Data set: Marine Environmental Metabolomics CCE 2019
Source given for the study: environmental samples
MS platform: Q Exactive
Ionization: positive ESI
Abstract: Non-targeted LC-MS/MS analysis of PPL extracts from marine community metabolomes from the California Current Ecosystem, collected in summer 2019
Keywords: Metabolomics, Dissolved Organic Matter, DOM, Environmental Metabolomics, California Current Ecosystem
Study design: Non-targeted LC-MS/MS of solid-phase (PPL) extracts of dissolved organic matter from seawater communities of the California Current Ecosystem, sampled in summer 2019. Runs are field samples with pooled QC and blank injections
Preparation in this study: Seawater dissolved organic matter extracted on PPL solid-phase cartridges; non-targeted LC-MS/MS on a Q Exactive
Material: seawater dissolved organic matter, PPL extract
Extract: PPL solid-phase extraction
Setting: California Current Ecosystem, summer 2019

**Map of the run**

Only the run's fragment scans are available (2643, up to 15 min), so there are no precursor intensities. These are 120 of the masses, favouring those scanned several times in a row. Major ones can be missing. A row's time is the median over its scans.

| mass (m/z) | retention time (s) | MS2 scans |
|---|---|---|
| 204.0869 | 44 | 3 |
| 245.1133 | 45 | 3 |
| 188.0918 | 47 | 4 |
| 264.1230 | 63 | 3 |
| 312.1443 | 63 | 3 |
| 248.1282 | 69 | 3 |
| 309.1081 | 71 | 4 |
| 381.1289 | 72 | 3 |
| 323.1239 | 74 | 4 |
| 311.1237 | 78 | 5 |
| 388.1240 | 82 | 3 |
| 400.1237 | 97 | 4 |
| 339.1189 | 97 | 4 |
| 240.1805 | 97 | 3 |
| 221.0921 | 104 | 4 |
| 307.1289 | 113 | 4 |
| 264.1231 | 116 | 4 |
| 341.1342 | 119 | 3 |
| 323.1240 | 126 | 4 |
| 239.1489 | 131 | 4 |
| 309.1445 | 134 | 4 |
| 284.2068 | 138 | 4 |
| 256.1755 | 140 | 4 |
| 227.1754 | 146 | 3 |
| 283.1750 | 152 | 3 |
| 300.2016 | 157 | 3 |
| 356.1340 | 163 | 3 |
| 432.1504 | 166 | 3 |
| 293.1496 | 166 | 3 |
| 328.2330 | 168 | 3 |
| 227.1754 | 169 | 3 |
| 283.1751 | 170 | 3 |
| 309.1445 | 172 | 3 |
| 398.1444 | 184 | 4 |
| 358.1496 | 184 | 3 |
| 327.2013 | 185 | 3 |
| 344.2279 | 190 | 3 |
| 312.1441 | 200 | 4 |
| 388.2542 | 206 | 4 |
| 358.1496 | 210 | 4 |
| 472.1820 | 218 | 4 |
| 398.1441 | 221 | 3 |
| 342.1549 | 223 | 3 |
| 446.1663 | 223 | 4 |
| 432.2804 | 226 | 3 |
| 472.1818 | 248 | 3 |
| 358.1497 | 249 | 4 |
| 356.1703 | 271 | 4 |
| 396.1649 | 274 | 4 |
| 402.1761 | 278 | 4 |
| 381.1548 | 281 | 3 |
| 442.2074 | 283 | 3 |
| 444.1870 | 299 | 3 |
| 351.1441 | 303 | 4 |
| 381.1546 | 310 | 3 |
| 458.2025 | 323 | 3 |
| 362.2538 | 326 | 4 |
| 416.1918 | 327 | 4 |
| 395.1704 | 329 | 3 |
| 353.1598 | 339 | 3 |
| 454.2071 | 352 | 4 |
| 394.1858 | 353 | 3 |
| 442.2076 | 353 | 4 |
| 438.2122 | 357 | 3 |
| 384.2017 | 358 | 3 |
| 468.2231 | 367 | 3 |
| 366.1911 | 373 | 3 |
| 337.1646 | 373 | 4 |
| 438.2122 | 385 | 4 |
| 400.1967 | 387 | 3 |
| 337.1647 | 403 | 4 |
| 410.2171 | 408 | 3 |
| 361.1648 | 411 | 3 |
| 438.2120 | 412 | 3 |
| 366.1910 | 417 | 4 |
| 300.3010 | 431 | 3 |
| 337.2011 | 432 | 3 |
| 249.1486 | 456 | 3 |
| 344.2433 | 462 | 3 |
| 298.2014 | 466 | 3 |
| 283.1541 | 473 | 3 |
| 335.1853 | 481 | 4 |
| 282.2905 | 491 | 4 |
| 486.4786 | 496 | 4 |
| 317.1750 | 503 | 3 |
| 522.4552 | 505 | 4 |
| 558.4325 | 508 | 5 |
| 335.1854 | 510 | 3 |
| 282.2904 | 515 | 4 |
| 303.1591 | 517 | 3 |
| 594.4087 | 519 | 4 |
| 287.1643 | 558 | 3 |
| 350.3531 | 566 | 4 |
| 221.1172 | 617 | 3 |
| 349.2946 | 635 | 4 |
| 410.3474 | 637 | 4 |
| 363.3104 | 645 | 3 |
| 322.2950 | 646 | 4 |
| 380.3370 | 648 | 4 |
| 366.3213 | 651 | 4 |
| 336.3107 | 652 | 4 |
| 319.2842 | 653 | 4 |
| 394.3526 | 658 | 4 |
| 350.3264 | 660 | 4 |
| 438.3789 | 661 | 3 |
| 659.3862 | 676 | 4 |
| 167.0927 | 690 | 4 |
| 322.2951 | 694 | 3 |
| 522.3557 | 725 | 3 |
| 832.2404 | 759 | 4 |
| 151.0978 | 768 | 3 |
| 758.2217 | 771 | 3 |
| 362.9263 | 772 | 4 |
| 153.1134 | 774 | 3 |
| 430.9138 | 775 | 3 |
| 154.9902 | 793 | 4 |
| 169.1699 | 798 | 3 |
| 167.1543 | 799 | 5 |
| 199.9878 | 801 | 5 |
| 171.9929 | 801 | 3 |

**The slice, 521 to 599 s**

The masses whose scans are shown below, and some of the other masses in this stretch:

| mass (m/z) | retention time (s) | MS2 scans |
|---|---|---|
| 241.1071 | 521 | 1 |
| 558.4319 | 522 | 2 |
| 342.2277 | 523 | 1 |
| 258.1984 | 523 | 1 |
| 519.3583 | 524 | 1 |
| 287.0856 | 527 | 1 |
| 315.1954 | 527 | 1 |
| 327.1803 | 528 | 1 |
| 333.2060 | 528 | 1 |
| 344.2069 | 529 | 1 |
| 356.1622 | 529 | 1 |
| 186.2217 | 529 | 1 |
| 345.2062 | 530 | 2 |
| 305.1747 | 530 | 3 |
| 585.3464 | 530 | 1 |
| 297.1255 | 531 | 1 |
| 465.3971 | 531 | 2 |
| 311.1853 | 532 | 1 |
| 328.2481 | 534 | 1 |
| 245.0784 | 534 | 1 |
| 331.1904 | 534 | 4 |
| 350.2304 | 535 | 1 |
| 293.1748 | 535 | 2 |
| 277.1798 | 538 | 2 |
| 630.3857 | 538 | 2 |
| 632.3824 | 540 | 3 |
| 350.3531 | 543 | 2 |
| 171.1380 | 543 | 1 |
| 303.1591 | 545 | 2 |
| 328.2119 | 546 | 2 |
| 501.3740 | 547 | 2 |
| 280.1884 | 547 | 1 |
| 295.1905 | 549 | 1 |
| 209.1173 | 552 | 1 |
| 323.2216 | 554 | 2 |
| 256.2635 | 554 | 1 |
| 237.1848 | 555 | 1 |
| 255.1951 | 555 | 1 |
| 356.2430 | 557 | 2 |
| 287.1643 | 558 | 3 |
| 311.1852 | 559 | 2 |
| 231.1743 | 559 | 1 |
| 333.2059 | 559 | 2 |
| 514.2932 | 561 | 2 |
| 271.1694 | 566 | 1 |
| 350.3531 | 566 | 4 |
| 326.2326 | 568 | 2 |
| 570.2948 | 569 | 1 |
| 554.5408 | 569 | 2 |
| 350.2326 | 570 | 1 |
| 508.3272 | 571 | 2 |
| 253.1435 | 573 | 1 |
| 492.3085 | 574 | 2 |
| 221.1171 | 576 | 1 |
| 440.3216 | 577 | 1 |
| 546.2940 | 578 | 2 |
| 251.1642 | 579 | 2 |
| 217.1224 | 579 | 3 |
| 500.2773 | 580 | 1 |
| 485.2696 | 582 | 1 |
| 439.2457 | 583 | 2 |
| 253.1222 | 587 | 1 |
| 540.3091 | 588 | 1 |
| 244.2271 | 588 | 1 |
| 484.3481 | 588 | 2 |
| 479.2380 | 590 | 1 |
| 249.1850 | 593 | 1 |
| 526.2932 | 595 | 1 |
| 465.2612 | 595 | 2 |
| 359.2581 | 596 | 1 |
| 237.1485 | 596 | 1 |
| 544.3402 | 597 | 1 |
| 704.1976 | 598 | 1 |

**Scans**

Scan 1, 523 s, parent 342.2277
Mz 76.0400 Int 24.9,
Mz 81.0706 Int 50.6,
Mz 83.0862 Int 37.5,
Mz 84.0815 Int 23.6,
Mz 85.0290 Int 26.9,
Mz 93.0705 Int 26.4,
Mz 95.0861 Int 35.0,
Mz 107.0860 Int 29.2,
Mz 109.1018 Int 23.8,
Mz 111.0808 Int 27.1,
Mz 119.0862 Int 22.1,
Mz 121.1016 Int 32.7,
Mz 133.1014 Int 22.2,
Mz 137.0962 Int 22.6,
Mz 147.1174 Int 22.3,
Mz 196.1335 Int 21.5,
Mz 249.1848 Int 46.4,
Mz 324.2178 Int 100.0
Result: Ion C18H32NO5+, likely [M+H]+ of C18H31NO5; structure open.
Assigned peaks:
76.0400 C2H6NO2+
81.0706 C6H9+
83.0862 C6H11+
84.0815 C5H10N+
85.0290 C4H5O2+
93.0705 C7H9+
95.0861 C7H11+
107.0860 C8H11+
109.1018 C8H13+
111.0808 C7H11O+
119.0862 C9H11+
121.1016 C9H13+
133.1014 C10H13+
137.0962 C9H13O+
147.1174 C11H15+
196.1335 C11H18NO2+
249.1848 C16H25O2+ (C2H7NO3 lost)
324.2178 C18H30NO4+ (H2O lost)

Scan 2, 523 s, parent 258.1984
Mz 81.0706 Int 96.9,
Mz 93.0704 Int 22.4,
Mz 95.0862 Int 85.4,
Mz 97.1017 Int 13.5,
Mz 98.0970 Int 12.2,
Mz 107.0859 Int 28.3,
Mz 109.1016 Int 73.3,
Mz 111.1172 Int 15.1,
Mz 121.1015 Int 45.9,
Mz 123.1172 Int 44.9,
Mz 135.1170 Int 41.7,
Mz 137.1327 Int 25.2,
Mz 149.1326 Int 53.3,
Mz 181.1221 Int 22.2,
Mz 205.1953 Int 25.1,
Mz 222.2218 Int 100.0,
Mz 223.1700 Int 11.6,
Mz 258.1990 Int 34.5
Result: Mass differences fit HCl to 222.2218. Low-mass fragments fit 149.1326 C11H17+, 137.1327 C10H17+, 135.1170 C10H15+, 123.1172 C9H15+, 121.1015 C9H13+, 111.1172 C8H15+, 109.1016 C8H13+, 107.0859 C8H11+, 98.0970 C6H12N+, 97.1017 C7H13+, 95.0862 C7H11+, 93.0704 C7H9+, 81.0706 C6H9+. Ranked ion formulas (unconfirmed): C15H29ClN+, score 0.08.

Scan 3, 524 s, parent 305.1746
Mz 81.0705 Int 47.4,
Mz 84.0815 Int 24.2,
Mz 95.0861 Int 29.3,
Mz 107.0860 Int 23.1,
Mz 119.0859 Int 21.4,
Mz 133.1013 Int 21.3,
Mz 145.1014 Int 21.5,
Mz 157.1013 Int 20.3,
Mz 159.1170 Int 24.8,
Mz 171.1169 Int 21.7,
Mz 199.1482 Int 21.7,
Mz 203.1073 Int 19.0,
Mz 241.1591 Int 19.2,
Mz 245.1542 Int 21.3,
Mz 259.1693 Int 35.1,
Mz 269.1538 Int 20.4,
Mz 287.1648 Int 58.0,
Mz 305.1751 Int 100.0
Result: Mass differences fit H2O to 287.1648, CH2O2 to 259.1693, C2H4O2 to 245.1542, C6H10O4 to 159.1170. Low-mass fragments fit 171.1169 C13H15+, 159.1170 C12H15+, 157.1013 C12H13+, 145.1014 C11H13+, 133.1013 C10H13+, 119.0859 C9H11+, 107.0860 C8H11+, 95.0861 C7H11+, 84.0815 C5H10N+, 81.0705 C6H9+.

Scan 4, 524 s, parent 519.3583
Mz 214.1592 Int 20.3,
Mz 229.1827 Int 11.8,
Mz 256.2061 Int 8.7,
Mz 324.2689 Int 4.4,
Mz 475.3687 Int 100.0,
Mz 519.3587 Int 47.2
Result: Ion C33H47N2O3+, likely [M+H]+ of C33H46N2O3; structure open.
Assigned peaks:
214.1592 C15H20N+
229.1827 C16H23N+•
256.2061 C18H26N+
324.2689 C23H34N+
475.3687 C32H47N2O+ (CO2 lost)
519.3587 C33H47N2O3+ (precursor)

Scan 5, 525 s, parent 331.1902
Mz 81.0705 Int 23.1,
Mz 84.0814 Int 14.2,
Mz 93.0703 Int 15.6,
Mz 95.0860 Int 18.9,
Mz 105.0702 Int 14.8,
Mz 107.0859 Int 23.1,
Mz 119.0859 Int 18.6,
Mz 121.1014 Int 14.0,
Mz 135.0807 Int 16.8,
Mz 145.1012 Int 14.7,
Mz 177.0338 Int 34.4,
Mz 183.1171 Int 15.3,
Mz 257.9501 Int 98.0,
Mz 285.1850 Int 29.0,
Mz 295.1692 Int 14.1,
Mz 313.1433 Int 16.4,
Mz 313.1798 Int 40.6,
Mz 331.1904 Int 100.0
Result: Mass differences fit H2O to 313.1798, 2 H2O to 295.1692, CH2O2 to 285.1850. Low-mass fragments fit 145.1012 C11H13+, 135.0807 C9H11O+, 121.1014 C9H13+, 119.0859 C9H11+, 107.0859 C8H11+, 105.0702 C8H9+, 95.0860 C7H11+, 93.0703 C7H9+, 84.0814 C5H10N+, 81.0705 C6H9+.

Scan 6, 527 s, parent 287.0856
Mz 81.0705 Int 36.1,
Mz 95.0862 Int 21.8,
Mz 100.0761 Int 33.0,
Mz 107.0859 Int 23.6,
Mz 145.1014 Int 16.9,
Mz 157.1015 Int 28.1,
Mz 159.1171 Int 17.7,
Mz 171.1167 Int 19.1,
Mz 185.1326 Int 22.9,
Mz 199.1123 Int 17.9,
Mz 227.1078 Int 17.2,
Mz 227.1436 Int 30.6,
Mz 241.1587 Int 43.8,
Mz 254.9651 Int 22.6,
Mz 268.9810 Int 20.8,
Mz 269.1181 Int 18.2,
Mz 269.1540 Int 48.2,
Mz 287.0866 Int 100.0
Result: Low-mass fragments fit 157.1015 C12H13+, 145.1014 C11H13+, 107.0859 C8H11+, 100.0761 C5H10NO+, 95.0862 C7H11+, 81.0705 C6H9+.

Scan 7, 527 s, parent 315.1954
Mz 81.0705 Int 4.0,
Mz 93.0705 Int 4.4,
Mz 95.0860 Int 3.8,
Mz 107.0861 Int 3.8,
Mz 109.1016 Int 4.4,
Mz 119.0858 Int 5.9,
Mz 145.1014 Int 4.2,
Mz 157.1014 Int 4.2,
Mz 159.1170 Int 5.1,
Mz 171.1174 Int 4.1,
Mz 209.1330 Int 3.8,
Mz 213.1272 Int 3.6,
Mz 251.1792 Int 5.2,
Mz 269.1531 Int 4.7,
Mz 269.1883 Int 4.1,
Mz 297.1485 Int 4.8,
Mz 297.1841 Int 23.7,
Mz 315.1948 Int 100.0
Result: Ion formula C20H27O3+; adduct and structure open.
Assigned peaks:
81.0705 C6H9+
93.0705 C7H9+
95.0860 C7H11+
107.0861 C8H11+
109.1016 C8H13+
119.0858 C9H11+
145.1014 C11H13+
157.1014 C12H13+
159.1170 C12H15+
171.1174 C13H15+
209.1330 C16H17+
213.1272 C15H17O+
315.1948 C20H27O3+ (precursor)

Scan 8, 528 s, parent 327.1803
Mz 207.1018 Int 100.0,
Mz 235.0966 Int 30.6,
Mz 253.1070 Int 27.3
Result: Ion C17H27O6+, likely [M+H]+ of C17H26O6; structure open.
Assigned peaks:
207.1018 C12H15O3+
253.1070 C13H17O5+ (C4H10O lost)

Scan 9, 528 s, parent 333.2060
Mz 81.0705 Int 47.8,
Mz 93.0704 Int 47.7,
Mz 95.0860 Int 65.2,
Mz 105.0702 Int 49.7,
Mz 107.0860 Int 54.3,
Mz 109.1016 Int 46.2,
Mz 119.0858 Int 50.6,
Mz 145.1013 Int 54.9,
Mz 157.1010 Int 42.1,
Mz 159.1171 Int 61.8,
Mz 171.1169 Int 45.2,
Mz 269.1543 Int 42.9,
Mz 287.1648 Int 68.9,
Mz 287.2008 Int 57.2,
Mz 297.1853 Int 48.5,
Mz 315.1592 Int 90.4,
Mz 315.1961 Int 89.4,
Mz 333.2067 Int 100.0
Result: Ion formula C20H29O4+; adduct and structure open.
Assigned peaks:
81.0705 C6H9+
93.0704 C7H9+
95.0860 C7H11+
105.0702 C8H9+
107.0860 C8H11+
109.1016 C8H13+
119.0858 C9H11+
145.1013 C11H13+
157.1010 C12H13+
159.1171 C12H15+
171.1169 C13H15+
269.1543 C18H21O2+
287.1648 C18H23O3+ (C2H6O lost)
287.2008 C19H27O2+ (CH2O2 lost)
297.1853 C20H25O2+ (2 H2O lost)
315.1961 C20H27O3+ (H2O lost)
333.2067 C20H29O4+ (precursor)

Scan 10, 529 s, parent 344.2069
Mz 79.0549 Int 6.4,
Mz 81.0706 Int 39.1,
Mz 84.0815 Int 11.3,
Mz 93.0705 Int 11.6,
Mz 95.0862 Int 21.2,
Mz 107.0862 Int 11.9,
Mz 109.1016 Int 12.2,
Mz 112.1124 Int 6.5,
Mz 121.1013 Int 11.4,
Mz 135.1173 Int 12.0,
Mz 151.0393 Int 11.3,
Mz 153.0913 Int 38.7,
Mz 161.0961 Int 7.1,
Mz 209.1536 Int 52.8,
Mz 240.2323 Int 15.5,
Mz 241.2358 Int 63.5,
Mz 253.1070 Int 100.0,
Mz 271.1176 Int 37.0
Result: Ion formula probably C17H30NO6+. This ion alone may not settle the call.
Assigned peaks:
79.0549 C6H7+
81.0706 C6H9+
93.0705 C7H9+
95.0862 C7H11+
107.0862 C8H11+
109.1016 C8H13+
121.1013 C9H13+
135.1173 C10H15+
151.0393 C8H7O3+
153.0913 C9H13O2+
161.0961 C11H13O+
209.1536 C13H21O2+
271.1176 C13H19O6+ (C4H11N lost)

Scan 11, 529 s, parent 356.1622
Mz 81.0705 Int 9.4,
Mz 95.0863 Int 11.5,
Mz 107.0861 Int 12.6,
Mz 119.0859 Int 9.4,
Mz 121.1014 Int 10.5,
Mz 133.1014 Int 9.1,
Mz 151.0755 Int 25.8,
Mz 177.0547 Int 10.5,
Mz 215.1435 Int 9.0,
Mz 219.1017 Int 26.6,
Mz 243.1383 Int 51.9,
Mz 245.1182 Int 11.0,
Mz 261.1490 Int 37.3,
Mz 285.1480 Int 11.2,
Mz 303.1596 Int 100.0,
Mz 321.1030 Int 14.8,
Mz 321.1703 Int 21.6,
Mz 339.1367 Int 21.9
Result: Ion formula probably C18H27ClNO4+.
Assigned peaks:
81.0705 C6H9+
95.0863 C7H11+
107.0861 C8H11+
119.0859 C9H11+
121.1014 C9H13+
133.1014 C10H13+
151.0755 C9H11O2+
177.0547 C10H9O3+
215.1435 C15H19O+
219.1017 C13H15O3+
243.1383 C16H19O2+
245.1182 C15H17O3+
261.1490 C16H21O3+ (C2H6ClNO lost)
339.1367 C18H24ClO4+ (NH3 lost)

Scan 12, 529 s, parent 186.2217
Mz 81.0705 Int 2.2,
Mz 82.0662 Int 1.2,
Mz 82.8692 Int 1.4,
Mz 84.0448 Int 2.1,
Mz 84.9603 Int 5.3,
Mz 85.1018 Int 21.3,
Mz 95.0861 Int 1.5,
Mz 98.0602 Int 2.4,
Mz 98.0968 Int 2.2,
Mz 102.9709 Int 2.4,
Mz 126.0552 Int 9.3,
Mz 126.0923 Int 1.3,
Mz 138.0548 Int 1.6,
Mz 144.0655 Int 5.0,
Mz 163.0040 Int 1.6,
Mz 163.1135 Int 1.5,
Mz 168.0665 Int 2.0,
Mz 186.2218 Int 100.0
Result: Ion formula C12H28N+; adduct and structure open.

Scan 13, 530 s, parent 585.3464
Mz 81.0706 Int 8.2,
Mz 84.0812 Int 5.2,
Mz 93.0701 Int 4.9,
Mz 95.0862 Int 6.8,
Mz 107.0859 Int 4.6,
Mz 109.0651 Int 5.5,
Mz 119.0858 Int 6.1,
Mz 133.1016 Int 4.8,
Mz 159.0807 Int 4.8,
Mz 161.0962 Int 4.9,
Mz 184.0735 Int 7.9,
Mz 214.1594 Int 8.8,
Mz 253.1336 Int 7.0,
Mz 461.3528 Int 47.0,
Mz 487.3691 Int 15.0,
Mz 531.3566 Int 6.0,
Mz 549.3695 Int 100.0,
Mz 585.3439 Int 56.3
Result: Low-mass fragments fit 119.0858 C9H11+, 109.0651 C7H9O+, 95.0862 C7H11+, 84.0812 C5H10N+, 81.0706 C6H9+.

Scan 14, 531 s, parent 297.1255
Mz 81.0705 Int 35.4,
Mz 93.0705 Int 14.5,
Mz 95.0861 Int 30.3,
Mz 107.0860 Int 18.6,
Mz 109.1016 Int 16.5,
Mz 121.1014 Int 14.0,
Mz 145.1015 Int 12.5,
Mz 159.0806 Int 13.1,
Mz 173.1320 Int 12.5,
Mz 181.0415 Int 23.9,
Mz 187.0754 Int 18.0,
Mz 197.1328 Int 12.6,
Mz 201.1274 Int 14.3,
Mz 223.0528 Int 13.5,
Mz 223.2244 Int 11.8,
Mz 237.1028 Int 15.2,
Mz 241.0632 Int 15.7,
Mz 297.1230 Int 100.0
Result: Mass differences fit C4H8 to 241.0632. Low-mass fragments fit 159.0806 C11H11O+, 145.1015 C11H13+, 121.1014 C9H13+, 109.1016 C8H13+, 107.0860 C8H11+, 95.0861 C7H11+, 93.0705 C7H9+, 81.0705 C6H9+.

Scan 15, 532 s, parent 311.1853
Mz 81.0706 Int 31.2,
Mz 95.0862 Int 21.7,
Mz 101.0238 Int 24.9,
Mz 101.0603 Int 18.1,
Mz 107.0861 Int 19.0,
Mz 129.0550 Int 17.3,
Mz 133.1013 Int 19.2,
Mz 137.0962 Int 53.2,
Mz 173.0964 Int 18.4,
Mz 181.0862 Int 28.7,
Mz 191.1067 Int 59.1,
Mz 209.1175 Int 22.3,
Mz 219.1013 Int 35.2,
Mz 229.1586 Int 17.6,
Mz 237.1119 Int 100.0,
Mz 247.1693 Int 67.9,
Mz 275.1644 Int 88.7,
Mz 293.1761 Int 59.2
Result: Ion C17H27O5+, likely [M+H]+ of C17H26O5; structure open.
Assigned peaks:
81.0706 C6H9+
95.0862 C7H11+
101.0238 C4H5O3+
101.0603 C5H9O2+
107.0861 C8H11+
129.0550 C6H9O3+
133.1013 C10H13+
137.0962 C9H13O+
181.0862 C10H13O3+
191.1067 C12H15O2+
209.1175 C12H17O3+
229.1586 C16H21O+
237.1119 C13H17O4+ (C4H10O lost)
247.1693 C16H23O2+ (CH2O2 + H2O lost)
275.1644 C17H23O3+ (2 H2O lost)
293.1761 C17H25O4+ (H2O lost)

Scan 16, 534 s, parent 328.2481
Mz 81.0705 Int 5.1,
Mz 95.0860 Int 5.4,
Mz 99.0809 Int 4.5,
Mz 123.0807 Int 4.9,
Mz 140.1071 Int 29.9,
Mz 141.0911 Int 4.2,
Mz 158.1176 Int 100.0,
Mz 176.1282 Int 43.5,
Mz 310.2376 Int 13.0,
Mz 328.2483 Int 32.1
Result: [M+H]+ of C18H33NO4; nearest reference CC(C)CC1NC(=O)CCCCCCCC(C)OC(=O)CC1O, or a close isomer.
Assigned peaks:
123.0807 C8H11O+
140.1071 C8H14NO+
158.1176 C8H16NO2+
176.1282 C8H18NO3+
328.2483 C18H34NO4+ (precursor)

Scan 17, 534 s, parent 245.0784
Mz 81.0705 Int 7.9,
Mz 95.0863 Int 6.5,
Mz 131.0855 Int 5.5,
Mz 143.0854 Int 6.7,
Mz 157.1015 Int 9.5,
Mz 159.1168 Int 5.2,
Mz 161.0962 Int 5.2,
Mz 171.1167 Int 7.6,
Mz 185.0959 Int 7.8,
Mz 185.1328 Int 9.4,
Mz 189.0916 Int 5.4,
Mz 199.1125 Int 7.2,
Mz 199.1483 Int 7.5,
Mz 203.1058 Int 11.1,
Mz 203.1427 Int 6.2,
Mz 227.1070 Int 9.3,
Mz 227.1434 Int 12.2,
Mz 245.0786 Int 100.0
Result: Ion formula probably C12H14NaO4+.
Assigned peaks:
81.0705 C6H9+
95.0863 C7H11+
131.0855 C10H11+
143.0854 C11H11+
161.0962 C11H13O+ (CHNaO3 lost)
245.0786 C12H14NaO4+ (precursor)

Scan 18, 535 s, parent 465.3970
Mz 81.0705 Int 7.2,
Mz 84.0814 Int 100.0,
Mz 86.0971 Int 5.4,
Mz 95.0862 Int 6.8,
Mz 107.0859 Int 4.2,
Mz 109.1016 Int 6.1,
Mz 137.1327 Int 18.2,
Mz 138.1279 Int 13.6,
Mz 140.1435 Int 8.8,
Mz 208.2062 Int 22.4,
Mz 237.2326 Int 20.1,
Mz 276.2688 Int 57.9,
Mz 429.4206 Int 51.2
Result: Mass differences fit HCl to 429.4206. Low-mass fragments fit 140.1435 C9H18N+, 138.1279 C9H16N+, 137.1327 C10H17+, 109.1016 C8H13+, 95.0862 C7H11+, 86.0971 C5H12N+, 84.0814 C5H10N+, 81.0705 C6H9+.

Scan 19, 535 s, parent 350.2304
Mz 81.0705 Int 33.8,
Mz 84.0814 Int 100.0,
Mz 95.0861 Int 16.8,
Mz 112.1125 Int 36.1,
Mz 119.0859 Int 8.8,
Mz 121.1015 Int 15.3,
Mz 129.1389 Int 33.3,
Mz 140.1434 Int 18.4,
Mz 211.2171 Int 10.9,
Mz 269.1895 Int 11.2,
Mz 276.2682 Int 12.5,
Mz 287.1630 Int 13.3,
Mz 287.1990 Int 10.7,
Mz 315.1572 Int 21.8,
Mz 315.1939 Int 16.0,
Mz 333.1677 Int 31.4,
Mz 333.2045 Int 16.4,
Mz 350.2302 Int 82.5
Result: Comes out with scan 16, and the two masses fit one molecule, C18H33NO4, as [M+H]+ there and [M+Na]+ here. The ion is then C18H33NNaO4+.
Assigned peaks:
81.0705 C6H9+
84.0814 C5H10N+
95.0861 C7H11+
112.1125 C7H14N+
119.0859 C9H11+
121.1015 C9H13+
140.1434 C9H18N+
287.1990 C17H28NaO2+ (CH5NO2 lost)
333.2045 C18H30NaO4+ (NH3 lost)
350.2302 C18H33NNaO4+ (precursor)

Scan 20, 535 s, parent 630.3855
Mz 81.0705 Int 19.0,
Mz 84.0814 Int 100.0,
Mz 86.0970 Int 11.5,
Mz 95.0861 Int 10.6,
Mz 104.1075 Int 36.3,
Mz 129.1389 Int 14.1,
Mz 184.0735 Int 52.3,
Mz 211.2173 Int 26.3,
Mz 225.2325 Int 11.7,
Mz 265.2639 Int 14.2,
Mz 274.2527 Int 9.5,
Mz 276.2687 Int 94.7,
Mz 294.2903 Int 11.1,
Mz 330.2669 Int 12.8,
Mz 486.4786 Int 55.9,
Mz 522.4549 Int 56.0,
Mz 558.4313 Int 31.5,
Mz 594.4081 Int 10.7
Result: Low-mass fragments fit 129.1389 C7H17N2+, 104.1075 C5H14NO+, 95.0861 C7H11+, 86.0970 C5H12N+, 84.0814 C5H10N+, 81.0705 C6H9+.

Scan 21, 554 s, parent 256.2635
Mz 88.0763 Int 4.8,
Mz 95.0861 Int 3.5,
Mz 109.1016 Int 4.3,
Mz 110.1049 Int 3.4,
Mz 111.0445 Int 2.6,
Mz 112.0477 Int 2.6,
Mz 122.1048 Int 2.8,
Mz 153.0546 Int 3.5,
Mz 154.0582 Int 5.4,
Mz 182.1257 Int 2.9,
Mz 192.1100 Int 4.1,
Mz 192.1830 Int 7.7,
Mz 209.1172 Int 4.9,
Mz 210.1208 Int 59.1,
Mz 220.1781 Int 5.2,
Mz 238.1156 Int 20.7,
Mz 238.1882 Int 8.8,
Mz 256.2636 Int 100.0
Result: Ion formula probably C16H34NO+. May be an in-source fragment.

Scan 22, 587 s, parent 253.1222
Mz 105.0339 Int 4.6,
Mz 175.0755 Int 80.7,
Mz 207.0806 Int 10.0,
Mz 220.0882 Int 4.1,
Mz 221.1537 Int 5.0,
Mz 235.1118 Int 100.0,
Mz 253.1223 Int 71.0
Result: Ion C17H17O2+, likely [M+H]+ of C17H16O2; structure open.
Assigned peaks:
105.0339 C7H5O+
175.0755 C11H11O2+ (C6H6 lost)
207.0806 C15H11O+ (C2H6O lost)
235.1118 C17H15O+ (H2O lost)
253.1223 C17H17O2+ (precursor)

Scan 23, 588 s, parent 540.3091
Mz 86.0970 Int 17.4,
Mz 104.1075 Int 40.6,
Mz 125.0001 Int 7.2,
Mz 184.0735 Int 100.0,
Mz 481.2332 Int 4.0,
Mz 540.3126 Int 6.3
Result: [M+H]+ of LPC 20:6, C28H46NO7P (rule-based lipid annotation).
Assigned peaks:
86.0970 C5H12N+
104.1075 C5H14NO+
125.0001 C2H6O4P+
184.0735 C5H15NO4P+
540.3126 C28H47NO7P+ (precursor)

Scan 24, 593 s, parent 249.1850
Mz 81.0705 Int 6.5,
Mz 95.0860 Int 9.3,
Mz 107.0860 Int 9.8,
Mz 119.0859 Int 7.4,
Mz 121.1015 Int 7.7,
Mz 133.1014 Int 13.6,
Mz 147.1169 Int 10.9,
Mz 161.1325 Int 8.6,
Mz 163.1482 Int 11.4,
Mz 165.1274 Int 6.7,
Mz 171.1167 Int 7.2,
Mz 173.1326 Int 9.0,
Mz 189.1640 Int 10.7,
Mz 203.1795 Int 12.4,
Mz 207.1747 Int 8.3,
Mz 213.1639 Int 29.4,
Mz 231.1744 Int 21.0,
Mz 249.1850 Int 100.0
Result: Ion formula C16H25O2+; adduct and structure open.
Assigned peaks:
81.0705 C6H9+
95.0860 C7H11+
107.0860 C8H11+
119.0859 C9H11+
121.1015 C9H13+
133.1014 C10H13+
147.1169 C11H15+
161.1325 C12H17+ (C4H8O2 lost)
163.1482 C12H19+ (C4H6O2 lost)
165.1274 C11H17O+ (C5H8O lost)
171.1167 C13H15+
173.1326 C13H17+ (C3H8O2 lost)
189.1640 C14H21+ (C2H4O2 lost)
203.1795 C15H23+ (CH2O2 lost)
207.1747 C14H23O+ (C2H2O lost)
213.1639 C16H21+ (2 H2O lost)
231.1744 C16H23O+ (H2O lost)
249.1850 C16H25O2+ (precursor)

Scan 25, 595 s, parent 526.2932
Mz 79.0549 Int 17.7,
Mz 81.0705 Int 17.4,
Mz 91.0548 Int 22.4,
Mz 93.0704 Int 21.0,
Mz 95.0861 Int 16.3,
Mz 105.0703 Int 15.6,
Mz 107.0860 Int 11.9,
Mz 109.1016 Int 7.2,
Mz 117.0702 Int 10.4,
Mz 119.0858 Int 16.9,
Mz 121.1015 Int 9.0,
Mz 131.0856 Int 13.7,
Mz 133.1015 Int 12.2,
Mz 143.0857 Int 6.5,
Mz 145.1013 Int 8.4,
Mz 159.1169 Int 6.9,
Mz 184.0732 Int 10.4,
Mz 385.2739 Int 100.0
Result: Ion formula C27H45NO7P+; adduct and structure open.
Assigned peaks:
79.0549 C6H7+
81.0705 C6H9+
91.0548 C7H7+
93.0704 C7H9+
95.0861 C7H11+
105.0703 C8H9+
107.0860 C8H11+
109.1016 C8H13+
117.0702 C9H9+
119.0858 C9H11+
121.1015 C9H13+
131.0856 C10H11+
133.1015 C10H13+
143.0857 C11H11+
145.1013 C11H13+
159.1169 C12H15+
184.0732 C5H15NO4P+
385.2739 C25H37O3+

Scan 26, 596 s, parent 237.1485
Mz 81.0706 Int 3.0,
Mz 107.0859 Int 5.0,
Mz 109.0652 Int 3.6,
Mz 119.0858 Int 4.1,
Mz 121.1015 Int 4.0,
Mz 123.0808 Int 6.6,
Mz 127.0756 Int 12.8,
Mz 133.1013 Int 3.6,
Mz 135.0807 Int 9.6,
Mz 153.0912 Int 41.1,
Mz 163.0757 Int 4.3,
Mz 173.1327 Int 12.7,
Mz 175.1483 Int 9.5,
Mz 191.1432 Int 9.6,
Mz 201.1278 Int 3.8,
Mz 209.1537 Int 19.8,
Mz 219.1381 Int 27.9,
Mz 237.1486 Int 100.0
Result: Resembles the [M+H]+ spectrum of Terrecyclic Acid (C=C1C(=O)CC2C3CCC(C(=O)O)C12CC3(C)C, m/z 249.1485); the precursor differs by -C. That gives C14H20O3 ([M+H]+). The scaffold is a hypothesis.
Assigned peaks:
81.0706 C6H9+
107.0859 C8H11+
109.0652 C7H9O+
119.0858 C9H11+
121.1015 C9H13+
123.0808 C8H11O+
133.1013 C10H13+
135.0807 C9H11O+
153.0912 C9H13O2+ (C5H8O lost)
163.0757 C10H11O2+ (C4H10O lost)
173.1327 C13H17+ (CH2O2 + H2O lost)
175.1483 C13H19+ (CH2O3 lost)
191.1432 C13H19O+ (CH2O2 lost)
201.1278 C14H17O+ (2 H2O lost)
209.1537 C13H21O2+ (CO lost)
219.1381 C14H19O2+ (H2O lost)
237.1486 C14H21O3+ (precursor)

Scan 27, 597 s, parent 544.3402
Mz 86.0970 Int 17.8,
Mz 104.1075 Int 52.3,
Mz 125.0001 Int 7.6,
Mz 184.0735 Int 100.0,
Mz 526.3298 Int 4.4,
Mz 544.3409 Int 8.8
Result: lysophosphatidylcholine; LPC 20:4; C28H50NO7P; [M+H]+.
Assigned peaks:
86.0970 C5H12N+
104.1075 C5H14NO+
125.0001 C2H6O4P+
184.0735 C5H15NO4P+
526.3298 C28H49NO6P+ (H2O lost)
544.3409 C28H51NO7P+ (precursor)

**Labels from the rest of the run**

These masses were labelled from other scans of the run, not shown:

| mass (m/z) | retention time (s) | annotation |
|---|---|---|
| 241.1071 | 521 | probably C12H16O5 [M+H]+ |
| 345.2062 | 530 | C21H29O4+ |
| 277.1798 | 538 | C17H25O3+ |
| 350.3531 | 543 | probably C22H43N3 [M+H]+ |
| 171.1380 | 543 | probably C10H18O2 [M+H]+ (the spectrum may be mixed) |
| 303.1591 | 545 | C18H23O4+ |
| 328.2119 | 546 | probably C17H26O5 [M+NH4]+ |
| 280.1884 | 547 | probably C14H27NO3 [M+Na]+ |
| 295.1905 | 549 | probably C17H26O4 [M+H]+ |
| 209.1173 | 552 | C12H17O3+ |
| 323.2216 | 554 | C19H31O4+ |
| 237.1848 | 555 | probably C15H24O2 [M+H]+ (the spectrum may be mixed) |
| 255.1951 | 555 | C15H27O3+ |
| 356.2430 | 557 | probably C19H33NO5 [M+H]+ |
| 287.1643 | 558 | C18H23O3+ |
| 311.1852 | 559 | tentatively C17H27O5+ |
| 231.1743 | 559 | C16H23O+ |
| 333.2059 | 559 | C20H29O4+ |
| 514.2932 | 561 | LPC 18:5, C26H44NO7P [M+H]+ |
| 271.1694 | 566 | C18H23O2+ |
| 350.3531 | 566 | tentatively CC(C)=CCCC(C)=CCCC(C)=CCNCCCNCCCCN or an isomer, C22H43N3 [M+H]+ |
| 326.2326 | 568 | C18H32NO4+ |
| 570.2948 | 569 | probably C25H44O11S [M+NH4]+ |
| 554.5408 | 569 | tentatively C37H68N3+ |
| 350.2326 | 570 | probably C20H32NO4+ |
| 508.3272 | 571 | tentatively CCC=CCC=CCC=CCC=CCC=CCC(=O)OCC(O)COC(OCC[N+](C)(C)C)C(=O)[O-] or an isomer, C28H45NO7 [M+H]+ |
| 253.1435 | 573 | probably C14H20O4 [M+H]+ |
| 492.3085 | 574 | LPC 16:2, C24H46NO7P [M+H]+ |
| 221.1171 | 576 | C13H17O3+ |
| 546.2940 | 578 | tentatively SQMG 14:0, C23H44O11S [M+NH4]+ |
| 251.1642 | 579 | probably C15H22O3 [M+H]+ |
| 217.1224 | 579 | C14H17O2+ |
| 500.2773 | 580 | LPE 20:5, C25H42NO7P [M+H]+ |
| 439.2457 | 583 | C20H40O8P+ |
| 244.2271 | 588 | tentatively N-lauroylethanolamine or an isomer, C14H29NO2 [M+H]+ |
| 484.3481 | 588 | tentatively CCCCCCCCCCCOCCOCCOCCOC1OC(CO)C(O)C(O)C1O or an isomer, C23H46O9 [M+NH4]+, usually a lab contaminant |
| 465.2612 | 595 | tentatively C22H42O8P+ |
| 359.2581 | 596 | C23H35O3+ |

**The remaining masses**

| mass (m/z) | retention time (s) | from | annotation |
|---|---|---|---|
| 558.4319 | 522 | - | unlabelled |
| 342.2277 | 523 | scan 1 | probably C18H31NO5 [M+H]+ |
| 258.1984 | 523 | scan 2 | unlabelled |
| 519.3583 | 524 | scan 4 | probably C33H46N2O3 [M+H]+ |
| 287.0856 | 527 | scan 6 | unlabelled |
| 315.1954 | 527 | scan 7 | C20H27O3+ |
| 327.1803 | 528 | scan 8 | probably C17H26O6 [M+H]+ |
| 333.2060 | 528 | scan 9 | C20H29O4+ |
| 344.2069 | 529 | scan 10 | tentatively C17H30NO6+ |
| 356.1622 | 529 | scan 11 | tentatively C18H27ClNO4+ |
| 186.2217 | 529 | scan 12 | probably C12H28N+ |
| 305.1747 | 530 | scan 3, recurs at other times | unlabelled (perhaps background, or a peak's tail) |
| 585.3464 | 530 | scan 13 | unlabelled |
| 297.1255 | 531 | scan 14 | unlabelled |
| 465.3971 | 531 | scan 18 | unlabelled |
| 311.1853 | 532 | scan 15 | probably C17H26O5 [M+H]+ |
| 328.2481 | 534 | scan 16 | tentatively CC(C)CC1NC(=O)CCCCCCCC(C)OC(=O)CC1O or an isomer, C18H33NO4 [M+H]+ |
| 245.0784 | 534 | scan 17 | tentatively C12H14NaO4+ |
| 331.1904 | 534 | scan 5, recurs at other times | unlabelled (perhaps background, or a peak's tail) |
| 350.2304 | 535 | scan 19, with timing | probably [M+Na]+ of the molecule that gives 328.2481 (tentatively CC(C)CC1NC(=O)CCCCCCCC(C)OC(=O)CC1O or an isomer) |
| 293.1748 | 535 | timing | probably [M+H-H2O]+ of the molecule that gives 311.1853 (C17H26O5) |
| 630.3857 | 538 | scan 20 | unlabelled |
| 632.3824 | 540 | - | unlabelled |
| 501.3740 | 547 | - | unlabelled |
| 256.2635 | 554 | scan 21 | tentatively C16H34NO+ |
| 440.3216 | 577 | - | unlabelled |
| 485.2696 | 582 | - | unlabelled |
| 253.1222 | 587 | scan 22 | probably C17H16O2 [M+H]+ |
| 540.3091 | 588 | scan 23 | LPC 20:6, C28H46NO7P [M+H]+ |
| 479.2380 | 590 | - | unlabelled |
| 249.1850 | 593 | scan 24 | C16H25O2+ |
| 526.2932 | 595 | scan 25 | C27H45NO7P+ |
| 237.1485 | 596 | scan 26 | probably C14H20O3 [M+H]+ |
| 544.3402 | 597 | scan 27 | LPC 20:4, C28H50NO7P [M+H]+ |
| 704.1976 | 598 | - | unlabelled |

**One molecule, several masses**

- At 532 s, 2 masses probably come from one molecule, C17H26O5: 311.1853 [M+H]+ and 293.1748 [M+H-H2O]+.
- At 534 s, 2 masses probably come from one molecule, tentatively CC(C)CC1NC(=O)CCCCCCCC(C)OC(=O)CC1O or an isomer (C18H33NO4): 328.2481 [M+H]+ and 350.2304 [M+Na]+.